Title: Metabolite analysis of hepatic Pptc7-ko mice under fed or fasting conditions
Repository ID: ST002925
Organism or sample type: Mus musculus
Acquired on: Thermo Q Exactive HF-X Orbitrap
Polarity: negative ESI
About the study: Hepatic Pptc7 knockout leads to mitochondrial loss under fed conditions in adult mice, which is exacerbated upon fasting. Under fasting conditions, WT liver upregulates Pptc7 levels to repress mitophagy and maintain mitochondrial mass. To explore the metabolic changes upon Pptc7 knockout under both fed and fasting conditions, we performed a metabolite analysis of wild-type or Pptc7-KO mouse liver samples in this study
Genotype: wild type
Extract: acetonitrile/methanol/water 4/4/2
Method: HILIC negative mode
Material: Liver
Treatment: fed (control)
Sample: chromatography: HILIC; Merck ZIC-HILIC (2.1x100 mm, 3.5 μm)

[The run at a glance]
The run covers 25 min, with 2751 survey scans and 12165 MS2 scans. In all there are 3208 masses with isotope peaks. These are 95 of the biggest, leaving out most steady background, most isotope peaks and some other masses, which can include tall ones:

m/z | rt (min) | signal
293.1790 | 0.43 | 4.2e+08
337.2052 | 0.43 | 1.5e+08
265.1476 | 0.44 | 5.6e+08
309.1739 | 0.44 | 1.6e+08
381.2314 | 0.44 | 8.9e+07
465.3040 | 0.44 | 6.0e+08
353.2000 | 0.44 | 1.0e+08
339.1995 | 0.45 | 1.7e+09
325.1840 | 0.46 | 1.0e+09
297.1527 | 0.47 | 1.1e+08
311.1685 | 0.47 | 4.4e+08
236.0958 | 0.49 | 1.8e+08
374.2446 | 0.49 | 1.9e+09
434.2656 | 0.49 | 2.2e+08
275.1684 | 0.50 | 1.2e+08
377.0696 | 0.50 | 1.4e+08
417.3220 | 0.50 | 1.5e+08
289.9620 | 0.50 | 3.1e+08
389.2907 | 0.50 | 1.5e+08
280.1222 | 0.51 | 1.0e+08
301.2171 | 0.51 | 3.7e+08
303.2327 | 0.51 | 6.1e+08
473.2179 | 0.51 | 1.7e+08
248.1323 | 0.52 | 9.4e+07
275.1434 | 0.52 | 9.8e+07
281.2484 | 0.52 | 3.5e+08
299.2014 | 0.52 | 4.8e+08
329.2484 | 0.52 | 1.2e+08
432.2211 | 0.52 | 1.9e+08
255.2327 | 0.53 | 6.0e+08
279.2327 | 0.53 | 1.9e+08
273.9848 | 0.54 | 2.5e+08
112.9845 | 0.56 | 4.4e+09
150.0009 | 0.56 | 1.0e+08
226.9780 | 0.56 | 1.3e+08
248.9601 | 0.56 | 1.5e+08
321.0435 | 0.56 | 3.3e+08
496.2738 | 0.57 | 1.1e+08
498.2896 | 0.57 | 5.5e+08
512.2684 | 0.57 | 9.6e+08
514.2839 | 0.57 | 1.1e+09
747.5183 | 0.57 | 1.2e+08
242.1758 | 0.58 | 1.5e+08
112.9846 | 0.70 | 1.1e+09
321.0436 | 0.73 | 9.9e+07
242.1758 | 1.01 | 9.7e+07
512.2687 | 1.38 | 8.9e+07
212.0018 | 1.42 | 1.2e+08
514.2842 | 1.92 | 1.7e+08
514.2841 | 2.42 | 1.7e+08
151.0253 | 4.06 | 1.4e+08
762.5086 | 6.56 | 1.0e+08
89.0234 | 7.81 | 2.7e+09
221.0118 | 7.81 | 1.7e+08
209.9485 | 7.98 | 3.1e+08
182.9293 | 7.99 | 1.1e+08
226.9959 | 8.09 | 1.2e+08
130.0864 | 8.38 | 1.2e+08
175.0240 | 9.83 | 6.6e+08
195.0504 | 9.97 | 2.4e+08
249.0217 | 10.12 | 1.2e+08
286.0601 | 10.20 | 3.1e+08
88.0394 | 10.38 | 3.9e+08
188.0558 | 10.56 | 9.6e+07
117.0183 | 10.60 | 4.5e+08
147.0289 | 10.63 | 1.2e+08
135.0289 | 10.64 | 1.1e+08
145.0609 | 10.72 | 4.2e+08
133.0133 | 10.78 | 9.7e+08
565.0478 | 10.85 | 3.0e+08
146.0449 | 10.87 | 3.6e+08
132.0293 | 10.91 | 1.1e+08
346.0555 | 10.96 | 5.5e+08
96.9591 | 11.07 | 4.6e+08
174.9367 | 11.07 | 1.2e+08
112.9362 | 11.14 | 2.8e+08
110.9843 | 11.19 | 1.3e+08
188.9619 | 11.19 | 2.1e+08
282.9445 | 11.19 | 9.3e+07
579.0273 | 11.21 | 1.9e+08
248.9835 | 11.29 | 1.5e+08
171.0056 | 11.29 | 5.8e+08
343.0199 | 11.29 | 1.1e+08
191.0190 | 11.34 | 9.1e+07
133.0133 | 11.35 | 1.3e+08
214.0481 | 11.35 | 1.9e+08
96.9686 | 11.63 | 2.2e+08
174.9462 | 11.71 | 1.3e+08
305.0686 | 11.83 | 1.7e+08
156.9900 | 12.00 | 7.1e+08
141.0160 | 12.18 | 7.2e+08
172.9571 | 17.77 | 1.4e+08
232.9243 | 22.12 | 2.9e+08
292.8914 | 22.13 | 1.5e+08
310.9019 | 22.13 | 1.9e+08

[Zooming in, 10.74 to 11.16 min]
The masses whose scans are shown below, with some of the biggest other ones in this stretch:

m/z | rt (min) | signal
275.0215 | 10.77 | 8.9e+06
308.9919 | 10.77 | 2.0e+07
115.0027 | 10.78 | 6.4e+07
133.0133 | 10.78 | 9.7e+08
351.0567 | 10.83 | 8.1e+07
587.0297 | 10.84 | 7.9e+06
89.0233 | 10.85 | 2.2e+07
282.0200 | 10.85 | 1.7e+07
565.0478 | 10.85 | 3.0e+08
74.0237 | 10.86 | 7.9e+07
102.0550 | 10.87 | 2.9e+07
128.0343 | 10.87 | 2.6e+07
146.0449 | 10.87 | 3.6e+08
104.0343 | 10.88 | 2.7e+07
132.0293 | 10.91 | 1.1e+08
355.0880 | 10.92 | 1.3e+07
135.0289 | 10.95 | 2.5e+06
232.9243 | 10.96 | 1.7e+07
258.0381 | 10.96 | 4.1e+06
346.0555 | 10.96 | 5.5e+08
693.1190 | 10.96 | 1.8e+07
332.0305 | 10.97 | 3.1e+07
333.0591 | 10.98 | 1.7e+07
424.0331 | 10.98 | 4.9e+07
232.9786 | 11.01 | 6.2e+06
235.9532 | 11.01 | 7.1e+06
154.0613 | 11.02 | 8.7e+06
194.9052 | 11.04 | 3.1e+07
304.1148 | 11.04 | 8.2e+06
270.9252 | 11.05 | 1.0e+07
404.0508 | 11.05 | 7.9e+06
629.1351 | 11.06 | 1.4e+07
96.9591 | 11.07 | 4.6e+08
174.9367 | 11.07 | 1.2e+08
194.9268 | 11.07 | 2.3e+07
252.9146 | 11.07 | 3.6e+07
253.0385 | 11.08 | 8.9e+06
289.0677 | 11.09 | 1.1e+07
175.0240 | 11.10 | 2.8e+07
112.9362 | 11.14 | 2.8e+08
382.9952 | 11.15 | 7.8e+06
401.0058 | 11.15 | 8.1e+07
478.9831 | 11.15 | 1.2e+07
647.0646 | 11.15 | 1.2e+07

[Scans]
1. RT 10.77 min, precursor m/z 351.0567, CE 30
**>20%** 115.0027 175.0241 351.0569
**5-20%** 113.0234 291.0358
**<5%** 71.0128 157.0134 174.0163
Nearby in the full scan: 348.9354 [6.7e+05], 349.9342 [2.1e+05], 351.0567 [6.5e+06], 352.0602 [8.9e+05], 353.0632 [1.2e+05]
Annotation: The ion is C12H15O12-. Likely class: Dihydrofurans.
Peaks:
  71.0128: C3H3O2-
  113.0234: C5H5O3-
  115.0027: C4H3O4-
  157.0134: C6H5O5-
  175.0241: C6H7O6-
  351.0569: C12H15O12- precursor

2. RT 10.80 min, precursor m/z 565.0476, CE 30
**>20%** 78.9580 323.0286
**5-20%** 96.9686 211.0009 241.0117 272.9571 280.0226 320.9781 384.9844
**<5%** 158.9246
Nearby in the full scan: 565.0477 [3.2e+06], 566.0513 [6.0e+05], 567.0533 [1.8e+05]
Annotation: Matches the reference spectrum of Uridine diphosphate glucose. Formula C15H24N2O17P2, ion [M-H]-, structure C1(O)C(OP(=O)(O)OP(=O)(O)OCC2OC(n3ccc(=O)[nH]c3=O)C(O)C2O)OC(CO)C(O)C1O. Regioisomers cannot be ruled out by MS2. (Nucleosides, nucleotides, and analogues / Pyrimidine nucleotides).
Peaks:
  78.9580: O3P-
  96.9686: H2O4P-
  211.0009: C5H8O7P-
  323.0286: C7H17O10P2-
  384.9844: C14H11O9P2-

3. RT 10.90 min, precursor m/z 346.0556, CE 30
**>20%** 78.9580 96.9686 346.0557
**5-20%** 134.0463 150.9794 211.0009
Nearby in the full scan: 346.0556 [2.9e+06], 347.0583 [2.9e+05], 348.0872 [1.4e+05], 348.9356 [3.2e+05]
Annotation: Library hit: adenosine 5'-monophosphate; C10H14N5O7P; [M-H]-; OC1C(O)C(COP(=O)(O)O)OC1n1cnc2c(N)ncnc21. Alternative with the same formula: 3'-AMP (Nc1ncnc2c1ncn2C1OC(CO)C(OP(=O)(O)O)C1O). Compound class: Nucleosides, nucleotides, and analogues > Purine nucleotides.
Peaks:
  78.9580: O3P-
  96.9686: H2O4P-
  134.0463: C5H4N5-
  150.9794: C3H4O5P-
  346.0557: C10H13N5O7P- precursor

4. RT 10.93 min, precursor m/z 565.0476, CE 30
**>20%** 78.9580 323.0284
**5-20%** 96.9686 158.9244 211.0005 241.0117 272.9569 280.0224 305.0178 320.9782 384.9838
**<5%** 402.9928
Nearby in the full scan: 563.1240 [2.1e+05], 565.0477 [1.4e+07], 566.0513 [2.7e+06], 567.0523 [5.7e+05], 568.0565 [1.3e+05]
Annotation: Neutral formula C15H24N2O17P2 ([M-H]-); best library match Uridine diphosphate glucose, SMILES O=c1ccn(C2OC(COP(=O)(O)OP(=O)(O)OC3OC(CO)C(O)C(O)C3O)C(O)C2O)c(=O)[nH]1. Stereochemistry is not determined. Belongs to Nucleosides, nucleotides, and analogues / Pyrimidine nucleotides.
Peaks:
  78.9580: O3P-
  96.9686: H2O4P-
  211.0005: C5H8O7P-
  384.9838: C9H11N2O11P2-

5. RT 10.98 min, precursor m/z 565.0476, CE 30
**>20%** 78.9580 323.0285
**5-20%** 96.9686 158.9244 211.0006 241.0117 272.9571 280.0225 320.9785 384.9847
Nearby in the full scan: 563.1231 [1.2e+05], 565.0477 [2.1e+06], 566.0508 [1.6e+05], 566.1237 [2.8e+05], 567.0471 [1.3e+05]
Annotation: [M-H]- of Uridine diphosphate glucose (C15H24N2O17P2); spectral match. O(CC1OC(n2ccc(=O)[nH]c2=O)C(O)C1O)P(=O)(O)OP(=O)(O)OC1OC(CO)C(O)C(O)C1O Isomers are not excluded. Compound class: Nucleosides, nucleotides, and analogues > Pyrimidine nucleotides.
Peaks:
  78.9580: O3P-
  96.9686: H2O4P-
  211.0006: C5H8O7P-
  323.0285: C7H17O10P2-
  384.9847: C14H11O9P2-

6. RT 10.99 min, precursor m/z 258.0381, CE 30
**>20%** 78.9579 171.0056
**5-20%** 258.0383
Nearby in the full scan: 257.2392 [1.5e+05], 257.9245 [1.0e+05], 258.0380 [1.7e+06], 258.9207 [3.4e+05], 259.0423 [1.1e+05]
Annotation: [M-H]- of C6H14NO8P; best candidate, uncertain: glycero-3-phosphoserine, NC(COP(=O)(O)OCC(O)CO)C(=O)O. Likely class: Glycerophospholipids.
Chance of each structure for C6H14NO8P [M-H]-:
  glycero-3-phosphoserine, NC(COP(=O)(O)OCC(O)CO)C(=O)O, p=0.65
  NC(COP(=O)(O)OC(CO)CO)C(=O)O, p=0.06
  O=NCC(CO)OP(=O)(O)OCC(O)CO, p=0.04
  not listed, p=0.25
Peaks:
  78.9579: O3P-
  171.0056: C3H8O6P- (loss of C3H5NO2)
  258.0383: C6H13NO8P- precursor

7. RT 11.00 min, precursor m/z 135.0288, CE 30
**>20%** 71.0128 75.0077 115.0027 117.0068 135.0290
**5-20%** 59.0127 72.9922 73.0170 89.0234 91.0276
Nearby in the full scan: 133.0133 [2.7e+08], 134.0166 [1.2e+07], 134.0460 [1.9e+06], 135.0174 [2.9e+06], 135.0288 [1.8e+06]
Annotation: The ion is C4H7O5-. The spectrum may be mixed.

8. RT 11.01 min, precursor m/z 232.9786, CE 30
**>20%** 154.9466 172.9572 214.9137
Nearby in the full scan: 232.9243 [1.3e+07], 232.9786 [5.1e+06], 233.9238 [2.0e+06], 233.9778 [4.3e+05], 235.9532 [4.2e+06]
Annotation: Reads as inorganic or metal-containing ion. The spectrum may be mixed.

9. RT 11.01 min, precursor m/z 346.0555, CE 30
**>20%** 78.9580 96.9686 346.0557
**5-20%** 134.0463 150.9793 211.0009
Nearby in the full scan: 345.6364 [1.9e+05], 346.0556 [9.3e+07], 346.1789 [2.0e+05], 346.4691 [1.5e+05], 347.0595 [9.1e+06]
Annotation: [M-H]-, C10H14N5O7P, Nc1ncnc2c1ncn2C1OC(COP(=O)(O)O)C(O)C1O, adenosine 5'-monophosphate [level 2] Ambiguous: 3'-AMP (Nc1ncnc2c1ncn2C1OC(CO)C(OP(=O)(O)O)C1O) fits too. Compound class: Nucleosides, nucleotides, and analogues > Purine nucleotides.
Peaks:
  78.9580: O3P-
  96.9686: H2O4P-
  134.0463: C5H4N5-
  150.9793: C3H4O5P-
  346.0557: C10H13N5O7P- precursor

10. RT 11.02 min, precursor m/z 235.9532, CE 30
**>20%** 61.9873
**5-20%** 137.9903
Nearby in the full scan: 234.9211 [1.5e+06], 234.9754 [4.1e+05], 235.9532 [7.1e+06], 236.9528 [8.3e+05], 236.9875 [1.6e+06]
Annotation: Reads as inorganic or metal-containing ion. This scan alone may not settle the call.

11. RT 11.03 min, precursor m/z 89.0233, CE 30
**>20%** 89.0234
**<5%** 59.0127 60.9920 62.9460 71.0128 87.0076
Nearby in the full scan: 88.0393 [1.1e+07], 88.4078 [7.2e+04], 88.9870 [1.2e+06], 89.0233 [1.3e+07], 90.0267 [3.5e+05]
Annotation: Neutral losses: H2O to 71.0128, C2H4 to 60.9920, CH2O to 59.0127. No confident formula. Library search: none.

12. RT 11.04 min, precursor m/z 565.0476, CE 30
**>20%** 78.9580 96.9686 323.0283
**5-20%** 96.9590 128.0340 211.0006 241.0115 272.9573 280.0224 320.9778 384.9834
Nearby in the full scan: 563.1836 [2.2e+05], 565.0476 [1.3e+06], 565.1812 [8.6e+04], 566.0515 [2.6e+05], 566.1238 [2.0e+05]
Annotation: Putatively Uridine diphosphate glucose (C15H24N2O17P2, [M-H]-): c1cn(C2OC(COP(=O)(O)OP(=O)(O)OC3OC(CO)C(O)C(O)C3O)C(O)C2O)c(=O)[nH]c1=O Regioisomers cannot be ruled out by MS2. (Nucleosides, nucleotides, and analogues > Pyrimidine nucleotides).
Peaks:
  78.9580: O3P-
  96.9686: H2O4P-
  211.0006: C5H8O7P-
  241.0115: C6H10O8P-
  384.9834: C9H11N2O11P2-

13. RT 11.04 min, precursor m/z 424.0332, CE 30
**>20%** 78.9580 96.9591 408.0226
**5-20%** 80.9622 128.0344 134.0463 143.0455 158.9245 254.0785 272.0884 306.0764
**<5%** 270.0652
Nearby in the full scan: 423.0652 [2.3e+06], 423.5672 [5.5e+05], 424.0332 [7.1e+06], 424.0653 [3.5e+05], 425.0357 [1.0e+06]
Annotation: Best ion formula, uncertain: C11H15N5O9PS-.
Peaks:
  78.9580: O3P-
  96.9591: HO4S-
  128.0344: C5H6NO3-
  134.0463: C5H4N5-
  143.0455: C5H7N2O3-
  270.0652: C9H12N5O3S-
  272.0884: C10H14N3O6-

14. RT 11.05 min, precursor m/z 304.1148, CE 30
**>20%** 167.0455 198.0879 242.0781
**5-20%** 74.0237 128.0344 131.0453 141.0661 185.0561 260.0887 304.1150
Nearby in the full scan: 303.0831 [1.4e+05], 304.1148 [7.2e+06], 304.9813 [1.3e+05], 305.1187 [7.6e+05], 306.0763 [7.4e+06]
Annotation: The ion is C11H18N3O7-.
Peaks:
  74.0237: C2H4NO2-
  128.0344: C5H6NO3-
  131.0453: C4H7N2O3-
  141.0661: C6H9N2O2-
  167.0455: C7H7N2O3-
  185.0561: C7H9N2O4-
  198.0879: C8H12N3O3-
  304.1150: C11H18N3O7- precursor

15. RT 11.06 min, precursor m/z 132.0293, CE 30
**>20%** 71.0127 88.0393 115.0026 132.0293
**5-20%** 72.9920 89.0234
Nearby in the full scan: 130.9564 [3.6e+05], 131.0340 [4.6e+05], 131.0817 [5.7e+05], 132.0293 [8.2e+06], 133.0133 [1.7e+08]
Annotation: Tentatively Aspartic acid, NC(CC(=O)O)C(=O)O or a related isomer (C4H7NO4, [M-H]-).
Chance of each structure for C4H7NO4 [M-H]-:
  Aspartic acid, NC(CC(=O)O)C(=O)O, p=0.48
  4-amino-2-hydroxy-4-oxobutanoic acid, NC(=O)CC(O)C(=O)O, p=0.09
  not listed, p=0.43
Peaks:
  71.0127: C3H3O2- (loss of CH3NO2)
  72.9920: C2HO3- (loss of C2H5NO)
  88.0393: C3H6NO2- (loss of CO2)
  89.0234: C3H5O3- (loss of HNCO)
  115.0026: C4H3O4- (loss of NH3)
  132.0293: C4H6NO4- precursor

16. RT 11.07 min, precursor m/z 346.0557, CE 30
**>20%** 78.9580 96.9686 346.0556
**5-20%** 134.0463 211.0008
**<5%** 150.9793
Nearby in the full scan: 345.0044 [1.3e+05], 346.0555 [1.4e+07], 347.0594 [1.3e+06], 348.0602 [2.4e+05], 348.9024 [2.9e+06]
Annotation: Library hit: adenosine 5'-monophosphate; C10H14N5O7P; [M-H]-; Nc1ncnc2c1ncn2C1OC(COP(=O)(O)O)C(O)C1O. The spectrum does not separate it from 3'-AMP (Nc1ncnc2c1ncn2C1OC(CO)C(OP(=O)(O)O)C1O). Compound class: Nucleosides, nucleotides, and analogues > Purine nucleotides.
Peaks:
  78.9580: O3P-
  96.9686: H2O4P-
  134.0463: C5H4N5-
  150.9793: C3H4O5P-
  346.0556: C10H13N5O7P- precursor

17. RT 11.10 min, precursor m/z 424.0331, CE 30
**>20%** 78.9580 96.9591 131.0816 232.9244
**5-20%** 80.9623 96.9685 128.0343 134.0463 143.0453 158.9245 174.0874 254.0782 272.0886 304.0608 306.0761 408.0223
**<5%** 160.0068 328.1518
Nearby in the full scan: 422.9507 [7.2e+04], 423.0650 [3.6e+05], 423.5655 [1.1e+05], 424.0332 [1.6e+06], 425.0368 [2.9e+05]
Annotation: Best ion formula, uncertain: C11H15N5O9PS-.
Peaks:
  78.9580: O3P-
  96.9591: HO4S-
  96.9685: H2O4P-
  128.0343: C5H6NO3-
  131.0816: C5H11N2O2-
  134.0463: C5H4N5-
  143.0453: C5H7N2O3-
  174.0874: C6H12N3O3-
  272.0886: C10H14N3O6-

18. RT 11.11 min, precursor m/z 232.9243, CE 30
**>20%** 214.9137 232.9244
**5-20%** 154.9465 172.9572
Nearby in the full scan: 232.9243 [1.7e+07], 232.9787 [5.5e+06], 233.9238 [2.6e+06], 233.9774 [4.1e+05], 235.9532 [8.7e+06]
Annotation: Reads as inorganic or metal-containing ion.

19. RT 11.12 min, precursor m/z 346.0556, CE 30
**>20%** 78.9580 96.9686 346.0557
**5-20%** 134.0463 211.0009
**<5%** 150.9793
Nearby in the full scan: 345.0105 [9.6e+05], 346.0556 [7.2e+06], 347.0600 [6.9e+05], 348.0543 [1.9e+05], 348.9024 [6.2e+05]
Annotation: C10H14N5O7P, seen as [M-H]-. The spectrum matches adenosine 5'-monophosphate, C1(COP(=O)(O)O)OC(n2cnc3c(N)ncnc32)C(O)C1O (MSI level 2). The isomer 3'-AMP (Nc1ncnc2c1ncn2C1OC(CO)C(OP(=O)(O)O)C1O) fits about as well. Belongs to Nucleosides, nucleotides, and analogues > Purine nucleotides.
Peaks:
  78.9580: O3P-
  96.9686: H2O4P-
  134.0463: C5H4N5-
  150.9793: C3H4O5P-
  346.0557: C10H13N5O7P- precursor

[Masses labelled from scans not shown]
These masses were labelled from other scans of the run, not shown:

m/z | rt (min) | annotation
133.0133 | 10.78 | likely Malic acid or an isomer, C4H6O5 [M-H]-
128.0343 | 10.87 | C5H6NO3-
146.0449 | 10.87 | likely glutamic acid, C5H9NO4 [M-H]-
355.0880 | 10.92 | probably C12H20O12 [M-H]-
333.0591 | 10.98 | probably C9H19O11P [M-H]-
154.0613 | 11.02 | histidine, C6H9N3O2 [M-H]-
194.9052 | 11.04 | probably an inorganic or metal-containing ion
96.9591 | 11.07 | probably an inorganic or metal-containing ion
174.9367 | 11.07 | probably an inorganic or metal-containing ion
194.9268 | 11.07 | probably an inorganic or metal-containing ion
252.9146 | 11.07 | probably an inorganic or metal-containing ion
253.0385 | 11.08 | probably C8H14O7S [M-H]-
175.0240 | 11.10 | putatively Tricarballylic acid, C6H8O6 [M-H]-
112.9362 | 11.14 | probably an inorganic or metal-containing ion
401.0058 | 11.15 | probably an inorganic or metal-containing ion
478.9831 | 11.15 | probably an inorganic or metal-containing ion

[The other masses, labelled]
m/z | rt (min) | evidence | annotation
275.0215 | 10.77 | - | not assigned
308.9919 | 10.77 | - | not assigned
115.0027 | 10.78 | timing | probably [M-H-H2O]- of the molecule that gives 133.0133 (likely Malic acid or an isomer)
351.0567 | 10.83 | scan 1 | C12H15O12-
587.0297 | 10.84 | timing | probably [M+Na-2H]- of the molecule that gives 565.0478 (putatively Uridine diphosphate glucose or an isomer)
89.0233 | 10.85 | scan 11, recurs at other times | not assigned (perhaps background, or a peak's tail)
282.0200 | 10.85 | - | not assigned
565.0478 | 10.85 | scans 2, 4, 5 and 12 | putatively Uridine diphosphate glucose or an isomer, C15H24N2O17P2 [M-H]-
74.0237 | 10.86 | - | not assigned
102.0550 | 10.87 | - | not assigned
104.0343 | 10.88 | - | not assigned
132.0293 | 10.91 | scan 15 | tentatively Aspartic acid or an isomer, C4H7NO4 [M-H]-
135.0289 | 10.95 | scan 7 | probably C4H7O5- (the spectrum may be mixed)
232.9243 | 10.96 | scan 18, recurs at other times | probably an inorganic or metal-containing ion (perhaps background, or a peak's tail)
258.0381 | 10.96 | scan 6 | tentatively glycero-3-phosphoserine, C6H14NO8P [M-H]-
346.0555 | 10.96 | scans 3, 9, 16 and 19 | putatively adenosine 5'-monophosphate or an isomer, C10H14N5O7P [M-H]-
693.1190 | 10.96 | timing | probably [2M-H]- of the molecule that gives 346.0555 (putatively adenosine 5'-monophosphate or an isomer)
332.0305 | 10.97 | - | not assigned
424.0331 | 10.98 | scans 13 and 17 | tentatively C11H15N5O9PS-
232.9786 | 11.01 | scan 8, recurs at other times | probably an inorganic or metal-containing ion (perhaps background, or a peak's tail)
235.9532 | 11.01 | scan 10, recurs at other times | probably an inorganic or metal-containing ion (perhaps background, or a peak's tail)
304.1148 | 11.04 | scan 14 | C11H18N3O7-
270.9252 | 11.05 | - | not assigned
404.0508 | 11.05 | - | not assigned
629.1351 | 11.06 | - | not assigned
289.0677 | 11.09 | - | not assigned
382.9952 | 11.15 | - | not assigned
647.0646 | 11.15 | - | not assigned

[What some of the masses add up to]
- At 10.78 min, 2 masses probably come from one molecule, likely Malic acid or an isomer (C4H6O5): 133.0133 [M-H]- and 115.0027 [M-H-H2O]-.
- At 10.85 min, 2 masses probably come from one molecule, putatively Uridine diphosphate glucose or an isomer (C15H24N2O17P2): 565.0478 [M-H]- and 587.0297 [M+Na-2H]-.
- At 10.96 min, 2 masses probably come from one molecule, putatively adenosine 5'-monophosphate or an isomer (C10H14N5O7P): 346.0555 [M-H]- and 693.1190 [2M-H]-.